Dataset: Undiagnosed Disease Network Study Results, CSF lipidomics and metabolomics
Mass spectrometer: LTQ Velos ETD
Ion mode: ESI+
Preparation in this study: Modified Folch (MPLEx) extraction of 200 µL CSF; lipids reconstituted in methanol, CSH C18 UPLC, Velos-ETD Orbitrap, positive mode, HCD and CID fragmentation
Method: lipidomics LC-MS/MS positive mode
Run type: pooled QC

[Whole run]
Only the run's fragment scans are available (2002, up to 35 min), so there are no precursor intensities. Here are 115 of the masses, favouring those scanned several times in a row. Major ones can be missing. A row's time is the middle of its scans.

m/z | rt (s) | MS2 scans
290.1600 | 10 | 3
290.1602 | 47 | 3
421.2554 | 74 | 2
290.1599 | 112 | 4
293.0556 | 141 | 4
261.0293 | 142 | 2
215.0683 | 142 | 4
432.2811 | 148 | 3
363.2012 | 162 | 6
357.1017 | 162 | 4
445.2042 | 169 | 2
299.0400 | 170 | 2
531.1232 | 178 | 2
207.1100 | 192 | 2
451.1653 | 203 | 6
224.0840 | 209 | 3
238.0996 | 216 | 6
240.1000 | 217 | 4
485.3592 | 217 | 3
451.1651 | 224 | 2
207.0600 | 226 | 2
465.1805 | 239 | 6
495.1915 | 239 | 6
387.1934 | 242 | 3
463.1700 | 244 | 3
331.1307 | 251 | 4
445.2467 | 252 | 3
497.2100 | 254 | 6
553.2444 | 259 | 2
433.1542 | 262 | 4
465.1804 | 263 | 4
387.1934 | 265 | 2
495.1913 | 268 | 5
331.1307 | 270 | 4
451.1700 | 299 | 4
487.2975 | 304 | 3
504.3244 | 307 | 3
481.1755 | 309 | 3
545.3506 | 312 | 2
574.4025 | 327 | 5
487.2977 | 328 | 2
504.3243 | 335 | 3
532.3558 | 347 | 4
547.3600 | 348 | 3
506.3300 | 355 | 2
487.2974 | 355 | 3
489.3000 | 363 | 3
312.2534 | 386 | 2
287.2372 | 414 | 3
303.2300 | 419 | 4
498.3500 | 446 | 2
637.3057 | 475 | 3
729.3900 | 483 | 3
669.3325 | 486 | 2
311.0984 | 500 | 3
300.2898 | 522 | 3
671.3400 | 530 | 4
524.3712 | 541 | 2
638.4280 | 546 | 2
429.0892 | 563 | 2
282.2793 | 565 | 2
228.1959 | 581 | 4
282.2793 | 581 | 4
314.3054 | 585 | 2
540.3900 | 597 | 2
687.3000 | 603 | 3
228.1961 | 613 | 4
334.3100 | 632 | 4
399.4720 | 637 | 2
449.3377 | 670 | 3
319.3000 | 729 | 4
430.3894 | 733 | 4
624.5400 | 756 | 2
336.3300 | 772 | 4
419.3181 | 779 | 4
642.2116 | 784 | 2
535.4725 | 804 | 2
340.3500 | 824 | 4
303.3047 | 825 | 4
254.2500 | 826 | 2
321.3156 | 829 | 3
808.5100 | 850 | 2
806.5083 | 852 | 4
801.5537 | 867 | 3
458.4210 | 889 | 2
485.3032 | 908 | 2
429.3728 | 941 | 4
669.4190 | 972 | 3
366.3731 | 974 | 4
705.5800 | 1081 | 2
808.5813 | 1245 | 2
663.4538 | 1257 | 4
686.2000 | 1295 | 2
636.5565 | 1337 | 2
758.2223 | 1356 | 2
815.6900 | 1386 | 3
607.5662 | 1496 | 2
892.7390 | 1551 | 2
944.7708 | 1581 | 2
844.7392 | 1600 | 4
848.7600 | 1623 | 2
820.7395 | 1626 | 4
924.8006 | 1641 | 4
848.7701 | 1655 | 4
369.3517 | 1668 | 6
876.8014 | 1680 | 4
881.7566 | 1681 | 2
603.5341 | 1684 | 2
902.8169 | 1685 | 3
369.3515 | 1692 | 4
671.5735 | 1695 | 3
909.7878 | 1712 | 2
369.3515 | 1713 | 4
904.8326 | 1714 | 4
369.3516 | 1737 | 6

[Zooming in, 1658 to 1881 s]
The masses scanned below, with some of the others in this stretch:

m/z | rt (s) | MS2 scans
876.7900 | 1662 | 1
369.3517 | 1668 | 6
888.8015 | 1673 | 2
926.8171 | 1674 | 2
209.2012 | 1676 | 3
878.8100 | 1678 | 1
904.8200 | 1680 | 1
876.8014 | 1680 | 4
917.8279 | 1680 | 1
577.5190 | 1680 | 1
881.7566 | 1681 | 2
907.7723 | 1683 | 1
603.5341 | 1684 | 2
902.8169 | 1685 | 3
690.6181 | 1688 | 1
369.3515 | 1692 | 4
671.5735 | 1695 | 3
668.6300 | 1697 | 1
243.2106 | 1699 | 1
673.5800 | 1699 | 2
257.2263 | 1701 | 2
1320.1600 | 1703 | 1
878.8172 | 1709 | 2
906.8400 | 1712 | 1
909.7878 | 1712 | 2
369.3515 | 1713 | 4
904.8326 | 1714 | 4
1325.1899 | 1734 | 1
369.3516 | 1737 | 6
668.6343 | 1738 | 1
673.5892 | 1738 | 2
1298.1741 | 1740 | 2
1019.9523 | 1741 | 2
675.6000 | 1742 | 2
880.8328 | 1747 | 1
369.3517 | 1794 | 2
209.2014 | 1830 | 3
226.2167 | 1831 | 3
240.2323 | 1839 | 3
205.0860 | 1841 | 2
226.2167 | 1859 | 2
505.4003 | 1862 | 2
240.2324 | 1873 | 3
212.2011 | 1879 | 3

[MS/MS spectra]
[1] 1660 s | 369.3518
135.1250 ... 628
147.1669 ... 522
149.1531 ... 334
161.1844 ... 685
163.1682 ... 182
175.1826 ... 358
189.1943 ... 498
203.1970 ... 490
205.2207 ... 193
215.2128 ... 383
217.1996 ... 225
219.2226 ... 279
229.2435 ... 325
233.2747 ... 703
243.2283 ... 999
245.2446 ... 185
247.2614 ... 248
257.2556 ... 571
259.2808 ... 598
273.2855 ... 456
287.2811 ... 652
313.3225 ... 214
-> Composition C27H45+; not identified further. A better scan would help confirm this. Some main peaks are unassigned, so the spectrum may be mixed.

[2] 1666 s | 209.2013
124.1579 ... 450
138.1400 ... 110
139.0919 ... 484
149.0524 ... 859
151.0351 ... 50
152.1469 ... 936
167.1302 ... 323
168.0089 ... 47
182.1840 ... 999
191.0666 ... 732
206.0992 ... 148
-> Composition C13H25N2+; not identified further. A better scan would help confirm this.

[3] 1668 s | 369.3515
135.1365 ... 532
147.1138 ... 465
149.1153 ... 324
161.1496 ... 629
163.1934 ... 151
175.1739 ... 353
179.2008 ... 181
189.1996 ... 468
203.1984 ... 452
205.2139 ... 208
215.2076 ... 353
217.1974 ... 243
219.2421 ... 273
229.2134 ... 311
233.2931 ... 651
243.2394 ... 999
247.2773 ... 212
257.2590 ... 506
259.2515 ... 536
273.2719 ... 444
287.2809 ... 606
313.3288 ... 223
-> Ion formula probably C27H45+. A better scan would help confirm this. Some main peaks are unassigned, so the spectrum may be mixed.

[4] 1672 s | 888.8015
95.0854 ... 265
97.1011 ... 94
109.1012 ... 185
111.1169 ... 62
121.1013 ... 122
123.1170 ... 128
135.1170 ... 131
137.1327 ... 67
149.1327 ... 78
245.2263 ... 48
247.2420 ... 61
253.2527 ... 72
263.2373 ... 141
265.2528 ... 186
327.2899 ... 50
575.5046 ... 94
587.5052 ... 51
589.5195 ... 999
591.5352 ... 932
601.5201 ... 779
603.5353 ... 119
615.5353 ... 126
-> triacylglycerol; TG 53:3; C56H102O6; [M+NH4]+.
Annotated peaks:
- m/z 95.0854 C7H11+
- m/z 97.1011 C7H13+
- m/z 109.1012 C8H13+
- m/z 111.1169 C8H15+
- m/z 121.1013 C9H13+
- m/z 123.1170 C9H15+
- m/z 135.1170 C10H15+
- m/z 137.1327 C10H17+
- m/z 149.1327 C11H17+
- m/z 245.2263 C18H29+
- m/z 247.2420 C18H31+
- m/z 253.2527 C17H33O+
- m/z 263.2373 C18H31O+
- m/z 265.2528 C18H33O+
- m/z 327.2899 C20H39O3+
- m/z 575.5046 C37H67O4+
- m/z 587.5052 C38H67O4+
- m/z 589.5195 C38H69O4+
- m/z 591.5352 C38H71O4+
- m/z 601.5201 C39H69O4+
- m/z 603.5353 C39H71O4+
- m/z 615.5353 C40H71O4+

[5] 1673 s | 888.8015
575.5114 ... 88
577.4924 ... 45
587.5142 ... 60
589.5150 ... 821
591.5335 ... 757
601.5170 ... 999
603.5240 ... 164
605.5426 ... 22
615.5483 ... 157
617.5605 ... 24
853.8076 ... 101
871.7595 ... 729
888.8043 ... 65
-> Composition C56H106NO6+; not identified further.

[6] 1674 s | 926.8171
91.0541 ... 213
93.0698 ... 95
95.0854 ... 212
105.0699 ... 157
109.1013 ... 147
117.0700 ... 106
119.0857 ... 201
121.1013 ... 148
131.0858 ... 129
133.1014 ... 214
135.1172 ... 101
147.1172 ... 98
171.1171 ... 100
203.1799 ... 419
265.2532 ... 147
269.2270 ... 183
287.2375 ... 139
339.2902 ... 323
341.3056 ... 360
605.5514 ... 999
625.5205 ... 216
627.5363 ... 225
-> triacylglycerol; TG 56:5; C59H104O6; [M+NH4]+.
Annotated peaks:
- m/z 91.0541 C7H7+
- m/z 93.0698 C7H9+
- m/z 95.0854 C7H11+
- m/z 105.0699 C8H9+
- m/z 109.1013 C8H13+
- m/z 117.0700 C9H9+
- m/z 119.0857 C9H11+
- m/z 121.1013 C9H13+
- m/z 131.0858 C10H11+
- m/z 133.1014 C10H13+
- m/z 135.1172 C10H15+
- m/z 147.1172 C11H15+
- m/z 171.1171 C13H15+
- m/z 203.1799 C15H23+
- m/z 265.2532 C18H33O+
- m/z 269.2270 C20H29+
- m/z 287.2375 C20H31O+
- m/z 339.2902 C21H39O3+
- m/z 341.3056 C21H41O3+
- m/z 605.5514 C39H73O4+
- m/z 625.5205 C41H69O4+
- m/z 627.5363 C41H71O4+

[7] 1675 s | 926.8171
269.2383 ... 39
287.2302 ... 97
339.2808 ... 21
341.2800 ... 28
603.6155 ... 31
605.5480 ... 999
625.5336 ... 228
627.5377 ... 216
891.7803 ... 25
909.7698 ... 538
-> Composition C59H108NO6+; not identified further. A better scan would help confirm this.

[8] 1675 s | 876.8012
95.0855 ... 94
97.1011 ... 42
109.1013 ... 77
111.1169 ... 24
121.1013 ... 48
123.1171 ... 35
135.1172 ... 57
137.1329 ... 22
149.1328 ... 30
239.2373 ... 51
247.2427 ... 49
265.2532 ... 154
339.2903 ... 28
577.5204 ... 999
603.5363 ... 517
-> [M+NH4]+ of TG 52:2, C55H102O6 (rule-based lipid annotation).
Annotated peaks:
- m/z 95.0855 C7H11+
- m/z 97.1011 C7H13+
- m/z 109.1013 C8H13+
- m/z 121.1013 C9H13+
- m/z 135.1172 C10H15+
- m/z 239.2373 C16H31O+
- m/z 247.2427 C18H31+
- m/z 265.2532 C18H33O+
- m/z 577.5204 C37H69O4+
- m/z 603.5363 C39H71O4+

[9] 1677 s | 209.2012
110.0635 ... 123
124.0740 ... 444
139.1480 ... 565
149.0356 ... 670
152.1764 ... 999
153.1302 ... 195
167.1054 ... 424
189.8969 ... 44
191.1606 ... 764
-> Composition C13H25N2+; not identified further. A better scan would help confirm this.

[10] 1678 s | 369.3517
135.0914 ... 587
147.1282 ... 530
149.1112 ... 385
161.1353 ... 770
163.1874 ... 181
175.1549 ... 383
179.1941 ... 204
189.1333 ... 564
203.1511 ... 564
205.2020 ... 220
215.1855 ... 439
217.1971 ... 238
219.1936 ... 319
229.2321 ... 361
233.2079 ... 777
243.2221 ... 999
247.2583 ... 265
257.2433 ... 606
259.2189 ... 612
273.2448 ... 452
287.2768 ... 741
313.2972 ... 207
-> Ion formula probably C27H45+. A better scan would help confirm this. Some main peaks are unassigned, so the spectrum may be mixed.

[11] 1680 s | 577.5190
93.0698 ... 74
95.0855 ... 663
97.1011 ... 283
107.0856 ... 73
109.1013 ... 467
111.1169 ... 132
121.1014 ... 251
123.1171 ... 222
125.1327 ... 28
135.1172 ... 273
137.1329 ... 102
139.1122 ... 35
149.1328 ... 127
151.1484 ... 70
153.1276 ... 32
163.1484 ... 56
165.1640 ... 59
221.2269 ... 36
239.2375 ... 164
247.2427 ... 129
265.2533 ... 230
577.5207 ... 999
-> Composition C37H69O4+; not identified further. Confidence 1.00. Class: Glycerolipids.
Annotated peaks:
- m/z 93.0698 C7H9+
- m/z 95.0855 C7H11+
- m/z 97.1011 C7H13+
- m/z 107.0856 C8H11+
- m/z 109.1013 C8H13+
- m/z 111.1169 C8H15+
- m/z 121.1014 C9H13+
- m/z 123.1171 C9H15+
- m/z 125.1327 C9H17+
- m/z 135.1172 C10H15+
- m/z 137.1329 C10H17+
- m/z 139.1122 C9H15O+
- m/z 149.1328 C11H17+
- m/z 151.1484 C11H19+
- m/z 153.1276 C10H17O+
- m/z 163.1484 C12H19+
- m/z 165.1640 C12H21+
- m/z 221.2269 C16H29+
- m/z 239.2375 C16H31O+
- m/z 247.2427 C18H31+
- m/z 265.2533 C18H33O+
- m/z 577.5207 C37H69O4+ (precursor)

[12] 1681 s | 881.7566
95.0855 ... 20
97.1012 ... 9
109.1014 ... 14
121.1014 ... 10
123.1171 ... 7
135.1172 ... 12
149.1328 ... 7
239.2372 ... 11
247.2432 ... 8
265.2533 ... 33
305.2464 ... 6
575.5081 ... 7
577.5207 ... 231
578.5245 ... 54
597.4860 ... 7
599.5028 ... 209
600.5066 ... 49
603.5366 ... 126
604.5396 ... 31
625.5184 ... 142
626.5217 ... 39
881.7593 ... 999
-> Comes out with scan 8, and together they fit one molecule, C55H102O6, as [M+NH4]+ there and [M+Na]+ here. So this ion is probably C55H102NaO6+.
Annotated peaks:
- m/z 95.0855 C7H11+
- m/z 109.1014 C8H13+
- m/z 121.1014 C9H13+
- m/z 135.1172 C10H15+
- m/z 239.2372 C16H31O+
- m/z 265.2533 C18H33O+
- m/z 577.5207 C37H69O4+
- m/z 603.5366 C39H71O4+
- m/z 625.5184 C39H70NaO4+
- m/z 881.7593 C55H102NaO6+ (precursor)

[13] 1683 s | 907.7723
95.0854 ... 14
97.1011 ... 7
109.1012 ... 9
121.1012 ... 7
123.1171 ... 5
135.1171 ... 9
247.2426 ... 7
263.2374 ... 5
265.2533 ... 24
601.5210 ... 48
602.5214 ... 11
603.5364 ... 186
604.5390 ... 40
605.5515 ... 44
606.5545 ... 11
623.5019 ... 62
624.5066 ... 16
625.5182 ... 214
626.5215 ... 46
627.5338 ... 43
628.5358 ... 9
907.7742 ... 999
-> Likely formula C57H104O6 ([M+Na]+, ion C57H104NaO6+). Confidence 0.98.
Annotated peaks:
- m/z 95.0854 C7H11+
- m/z 109.1012 C8H13+
- m/z 135.1171 C10H15+
- m/z 265.2533 C18H33O+
- m/z 601.5210 C39H69O4+
- m/z 603.5364 C39H71O4+
- m/z 605.5515 C39H73O4+
- m/z 623.5019 C39H68NaO4+
- m/z 907.7742 C57H104NaO6+ (precursor)

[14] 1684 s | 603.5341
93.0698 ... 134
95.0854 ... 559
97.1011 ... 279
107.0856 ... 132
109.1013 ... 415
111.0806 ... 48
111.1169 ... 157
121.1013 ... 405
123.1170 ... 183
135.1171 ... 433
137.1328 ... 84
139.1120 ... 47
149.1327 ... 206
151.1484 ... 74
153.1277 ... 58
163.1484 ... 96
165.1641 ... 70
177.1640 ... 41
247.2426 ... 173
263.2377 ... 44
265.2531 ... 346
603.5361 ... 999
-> Composition C39H71O4+; not identified further. Confidence 1.00. Class: Glycerolipids.
Annotated peaks:
- m/z 93.0698 C7H9+
- m/z 95.0854 C7H11+
- m/z 97.1011 C7H13+
- m/z 107.0856 C8H11+
- m/z 109.1013 C8H13+
- m/z 111.0806 C7H11O+
- m/z 111.1169 C8H15+
- m/z 121.1013 C9H13+
- m/z 123.1170 C9H15+
- m/z 135.1171 C10H15+
- m/z 137.1328 C10H17+
- m/z 139.1120 C9H15O+
- m/z 149.1327 C11H17+
- m/z 151.1484 C11H19+
- m/z 153.1277 C10H17O+
- m/z 163.1484 C12H19+
- m/z 165.1641 C12H21+
- m/z 177.1640 C13H21+
- m/z 247.2426 C18H31+
- m/z 263.2377 C18H31O+
- m/z 265.2531 C18H33O+
- m/z 603.5361 C39H71O4+ (precursor)

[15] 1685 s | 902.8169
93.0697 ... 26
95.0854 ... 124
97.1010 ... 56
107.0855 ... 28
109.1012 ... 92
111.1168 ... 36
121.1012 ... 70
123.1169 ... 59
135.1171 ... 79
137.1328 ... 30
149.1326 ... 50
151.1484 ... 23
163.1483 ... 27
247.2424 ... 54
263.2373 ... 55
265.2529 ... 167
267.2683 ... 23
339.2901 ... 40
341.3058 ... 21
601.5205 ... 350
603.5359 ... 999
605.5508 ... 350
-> Appears at about the same time as scan 13, and the two masses fit one molecule, C57H104O6, as [M+Na]+ there and [M+NH4]+ here. Level 3: TG 54:3 | C57H104O6 | [M+NH4]+.
Annotated peaks:
- m/z 95.0854 C7H11+
- m/z 97.1010 C7H13+
- m/z 109.1012 C8H13+
- m/z 121.1012 C9H13+
- m/z 123.1169 C9H15+
- m/z 135.1171 C10H15+
- m/z 149.1326 C11H17+
- m/z 247.2424 C18H31+
- m/z 263.2373 C18H31O+
- m/z 265.2529 C18H33O+
- m/z 601.5205 C39H69O4+
- m/z 603.5359 C39H71O4+
- m/z 605.5508 C39H73O4+

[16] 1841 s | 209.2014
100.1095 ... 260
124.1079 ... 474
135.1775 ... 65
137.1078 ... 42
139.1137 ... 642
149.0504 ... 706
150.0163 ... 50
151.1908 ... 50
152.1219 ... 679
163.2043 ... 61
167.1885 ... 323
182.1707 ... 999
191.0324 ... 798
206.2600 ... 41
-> Composition C13H25N2+; not identified further. A better scan would help confirm this.

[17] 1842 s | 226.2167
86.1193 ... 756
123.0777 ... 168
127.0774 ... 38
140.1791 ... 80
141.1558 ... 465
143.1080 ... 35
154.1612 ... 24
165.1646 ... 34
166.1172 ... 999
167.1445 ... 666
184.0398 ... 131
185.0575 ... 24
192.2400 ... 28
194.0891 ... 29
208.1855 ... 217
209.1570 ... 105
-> Ion formula probably C14H28NO+. A better scan would help confirm this.

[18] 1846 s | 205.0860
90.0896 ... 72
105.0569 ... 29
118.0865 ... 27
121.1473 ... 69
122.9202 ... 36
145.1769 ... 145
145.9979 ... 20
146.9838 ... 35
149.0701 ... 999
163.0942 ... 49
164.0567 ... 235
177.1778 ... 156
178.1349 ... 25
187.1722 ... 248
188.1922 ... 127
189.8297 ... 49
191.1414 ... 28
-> Ion formula probably C12H13O3+. A better scan would help confirm this. Some main peaks are unassigned, so the spectrum may be mixed.

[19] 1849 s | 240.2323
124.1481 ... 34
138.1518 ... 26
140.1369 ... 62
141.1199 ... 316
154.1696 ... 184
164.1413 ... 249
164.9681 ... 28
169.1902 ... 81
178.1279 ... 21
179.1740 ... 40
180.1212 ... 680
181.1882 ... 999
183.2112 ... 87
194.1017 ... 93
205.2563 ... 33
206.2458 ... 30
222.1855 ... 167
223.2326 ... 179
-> Ion formula probably C15H30NO+. A better scan would help confirm this.

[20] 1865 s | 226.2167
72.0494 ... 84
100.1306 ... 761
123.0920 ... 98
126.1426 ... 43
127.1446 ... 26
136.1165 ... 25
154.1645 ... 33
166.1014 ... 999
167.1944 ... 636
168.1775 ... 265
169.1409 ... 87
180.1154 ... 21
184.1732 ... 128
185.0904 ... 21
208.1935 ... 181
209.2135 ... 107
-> Ion formula probably C14H28NO+. A better scan would help confirm this.

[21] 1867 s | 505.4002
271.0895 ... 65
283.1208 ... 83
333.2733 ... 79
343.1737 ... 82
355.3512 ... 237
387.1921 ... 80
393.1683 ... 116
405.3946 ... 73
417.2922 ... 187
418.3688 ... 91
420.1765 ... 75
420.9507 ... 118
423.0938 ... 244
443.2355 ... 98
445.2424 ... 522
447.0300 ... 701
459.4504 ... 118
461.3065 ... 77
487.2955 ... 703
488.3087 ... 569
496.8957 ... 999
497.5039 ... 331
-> Ion formula probably C30H53N2O4+. A better scan would help confirm this.

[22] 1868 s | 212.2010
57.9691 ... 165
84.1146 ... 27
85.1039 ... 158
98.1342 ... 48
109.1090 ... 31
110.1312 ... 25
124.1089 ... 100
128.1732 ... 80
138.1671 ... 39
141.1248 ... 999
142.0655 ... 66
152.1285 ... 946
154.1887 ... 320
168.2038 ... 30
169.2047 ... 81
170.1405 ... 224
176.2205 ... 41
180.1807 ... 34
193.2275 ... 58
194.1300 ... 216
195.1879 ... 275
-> Ion formula probably C13H26NO+. Some main peaks are unassigned, so the spectrum may be mixed.

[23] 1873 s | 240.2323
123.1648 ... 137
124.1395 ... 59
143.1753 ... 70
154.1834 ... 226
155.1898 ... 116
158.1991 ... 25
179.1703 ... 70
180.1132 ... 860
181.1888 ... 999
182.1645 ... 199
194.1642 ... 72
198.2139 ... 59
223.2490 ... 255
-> Ion formula probably C15H30NO+. A better scan would help confirm this.

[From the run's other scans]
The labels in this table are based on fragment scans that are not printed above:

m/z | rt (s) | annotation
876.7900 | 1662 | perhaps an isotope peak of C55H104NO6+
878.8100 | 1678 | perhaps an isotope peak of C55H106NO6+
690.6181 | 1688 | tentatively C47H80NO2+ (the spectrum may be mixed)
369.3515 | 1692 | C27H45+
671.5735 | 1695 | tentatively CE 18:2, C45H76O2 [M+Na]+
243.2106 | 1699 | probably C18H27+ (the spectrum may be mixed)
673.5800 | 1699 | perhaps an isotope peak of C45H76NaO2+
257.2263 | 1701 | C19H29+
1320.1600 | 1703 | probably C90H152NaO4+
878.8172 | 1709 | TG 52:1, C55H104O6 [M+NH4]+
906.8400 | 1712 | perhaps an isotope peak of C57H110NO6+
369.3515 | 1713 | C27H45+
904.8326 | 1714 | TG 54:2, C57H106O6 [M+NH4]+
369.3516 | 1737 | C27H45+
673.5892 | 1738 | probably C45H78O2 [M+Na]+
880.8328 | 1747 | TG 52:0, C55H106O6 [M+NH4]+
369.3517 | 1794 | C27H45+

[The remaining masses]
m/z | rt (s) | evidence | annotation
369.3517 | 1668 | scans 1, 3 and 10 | probably C27H45+ (the spectrum may be mixed)
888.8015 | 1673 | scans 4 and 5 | TG 53:3, C56H102O6 [M+NH4]+
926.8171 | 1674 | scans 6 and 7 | TG 56:5, C59H104O6 [M+NH4]+
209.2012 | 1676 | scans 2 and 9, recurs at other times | probably C13H25N2+ (perhaps background, or a peak's tail)
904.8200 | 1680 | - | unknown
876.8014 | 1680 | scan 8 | TG 52:2, C55H102O6 [M+NH4]+
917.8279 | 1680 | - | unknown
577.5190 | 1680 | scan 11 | C37H69O4+
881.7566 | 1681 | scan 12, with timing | probably [M+Na]+ of the molecule that gives 876.8014 (TG 52:2)
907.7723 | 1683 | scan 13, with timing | probably [M+Na]+ of the molecule that gives 902.8169 (TG 54:3)
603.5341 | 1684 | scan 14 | C39H71O4+
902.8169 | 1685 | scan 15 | TG 54:3, C57H104O6 [M+NH4]+
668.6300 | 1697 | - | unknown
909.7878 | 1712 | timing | probably [M+Na]+ of the molecule that gives 904.8326 (TG 54:2)
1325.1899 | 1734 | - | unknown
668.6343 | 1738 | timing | probably [M+NH4]+ of the molecule that gives 673.5892 (C45H78O2)
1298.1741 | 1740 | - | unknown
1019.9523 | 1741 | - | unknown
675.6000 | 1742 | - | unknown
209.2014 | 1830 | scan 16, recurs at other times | probably C13H25N2+ (perhaps background, or a peak's tail)
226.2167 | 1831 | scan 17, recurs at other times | tentatively C14H28NO+ (perhaps background, or a peak's tail)
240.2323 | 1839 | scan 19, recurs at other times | tentatively C15H30NO+ (perhaps background, or a peak's tail)
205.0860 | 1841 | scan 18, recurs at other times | tentatively C12H13O3+ (the spectrum may be mixed) (perhaps background, or a peak's tail)
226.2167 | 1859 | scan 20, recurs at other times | tentatively C14H28NO+ (perhaps background, or a peak's tail)
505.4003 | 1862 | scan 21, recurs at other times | tentatively C30H53N2O4+ (perhaps background, or a peak's tail)
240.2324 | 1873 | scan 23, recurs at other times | tentatively C15H30NO+ (perhaps background, or a peak's tail)
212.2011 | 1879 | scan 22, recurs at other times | tentatively C13H26NO+ (the spectrum may be mixed) (perhaps background, or a peak's tail)

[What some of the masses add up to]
- At 1680 s, 2 masses probably come from one molecule, TG 52:2 (C55H102O6): 876.8014 [M+NH4]+ and 881.7566 [M+Na]+.
- At 1685 s, 2 masses probably come from one molecule, TG 54:3 (C57H104O6): 902.8169 [M+NH4]+ and 907.7723 [M+Na]+.
- At 1714 s, 2 masses probably come from one molecule, TG 54:2 (C57H106O6): 904.8326 [M+NH4]+ and 909.7878 [M+Na]+.
- At 1738 s, 2 masses probably come from one molecule, C45H78O2: 673.5892 [M+Na]+ and 668.6343 [M+NH4]+.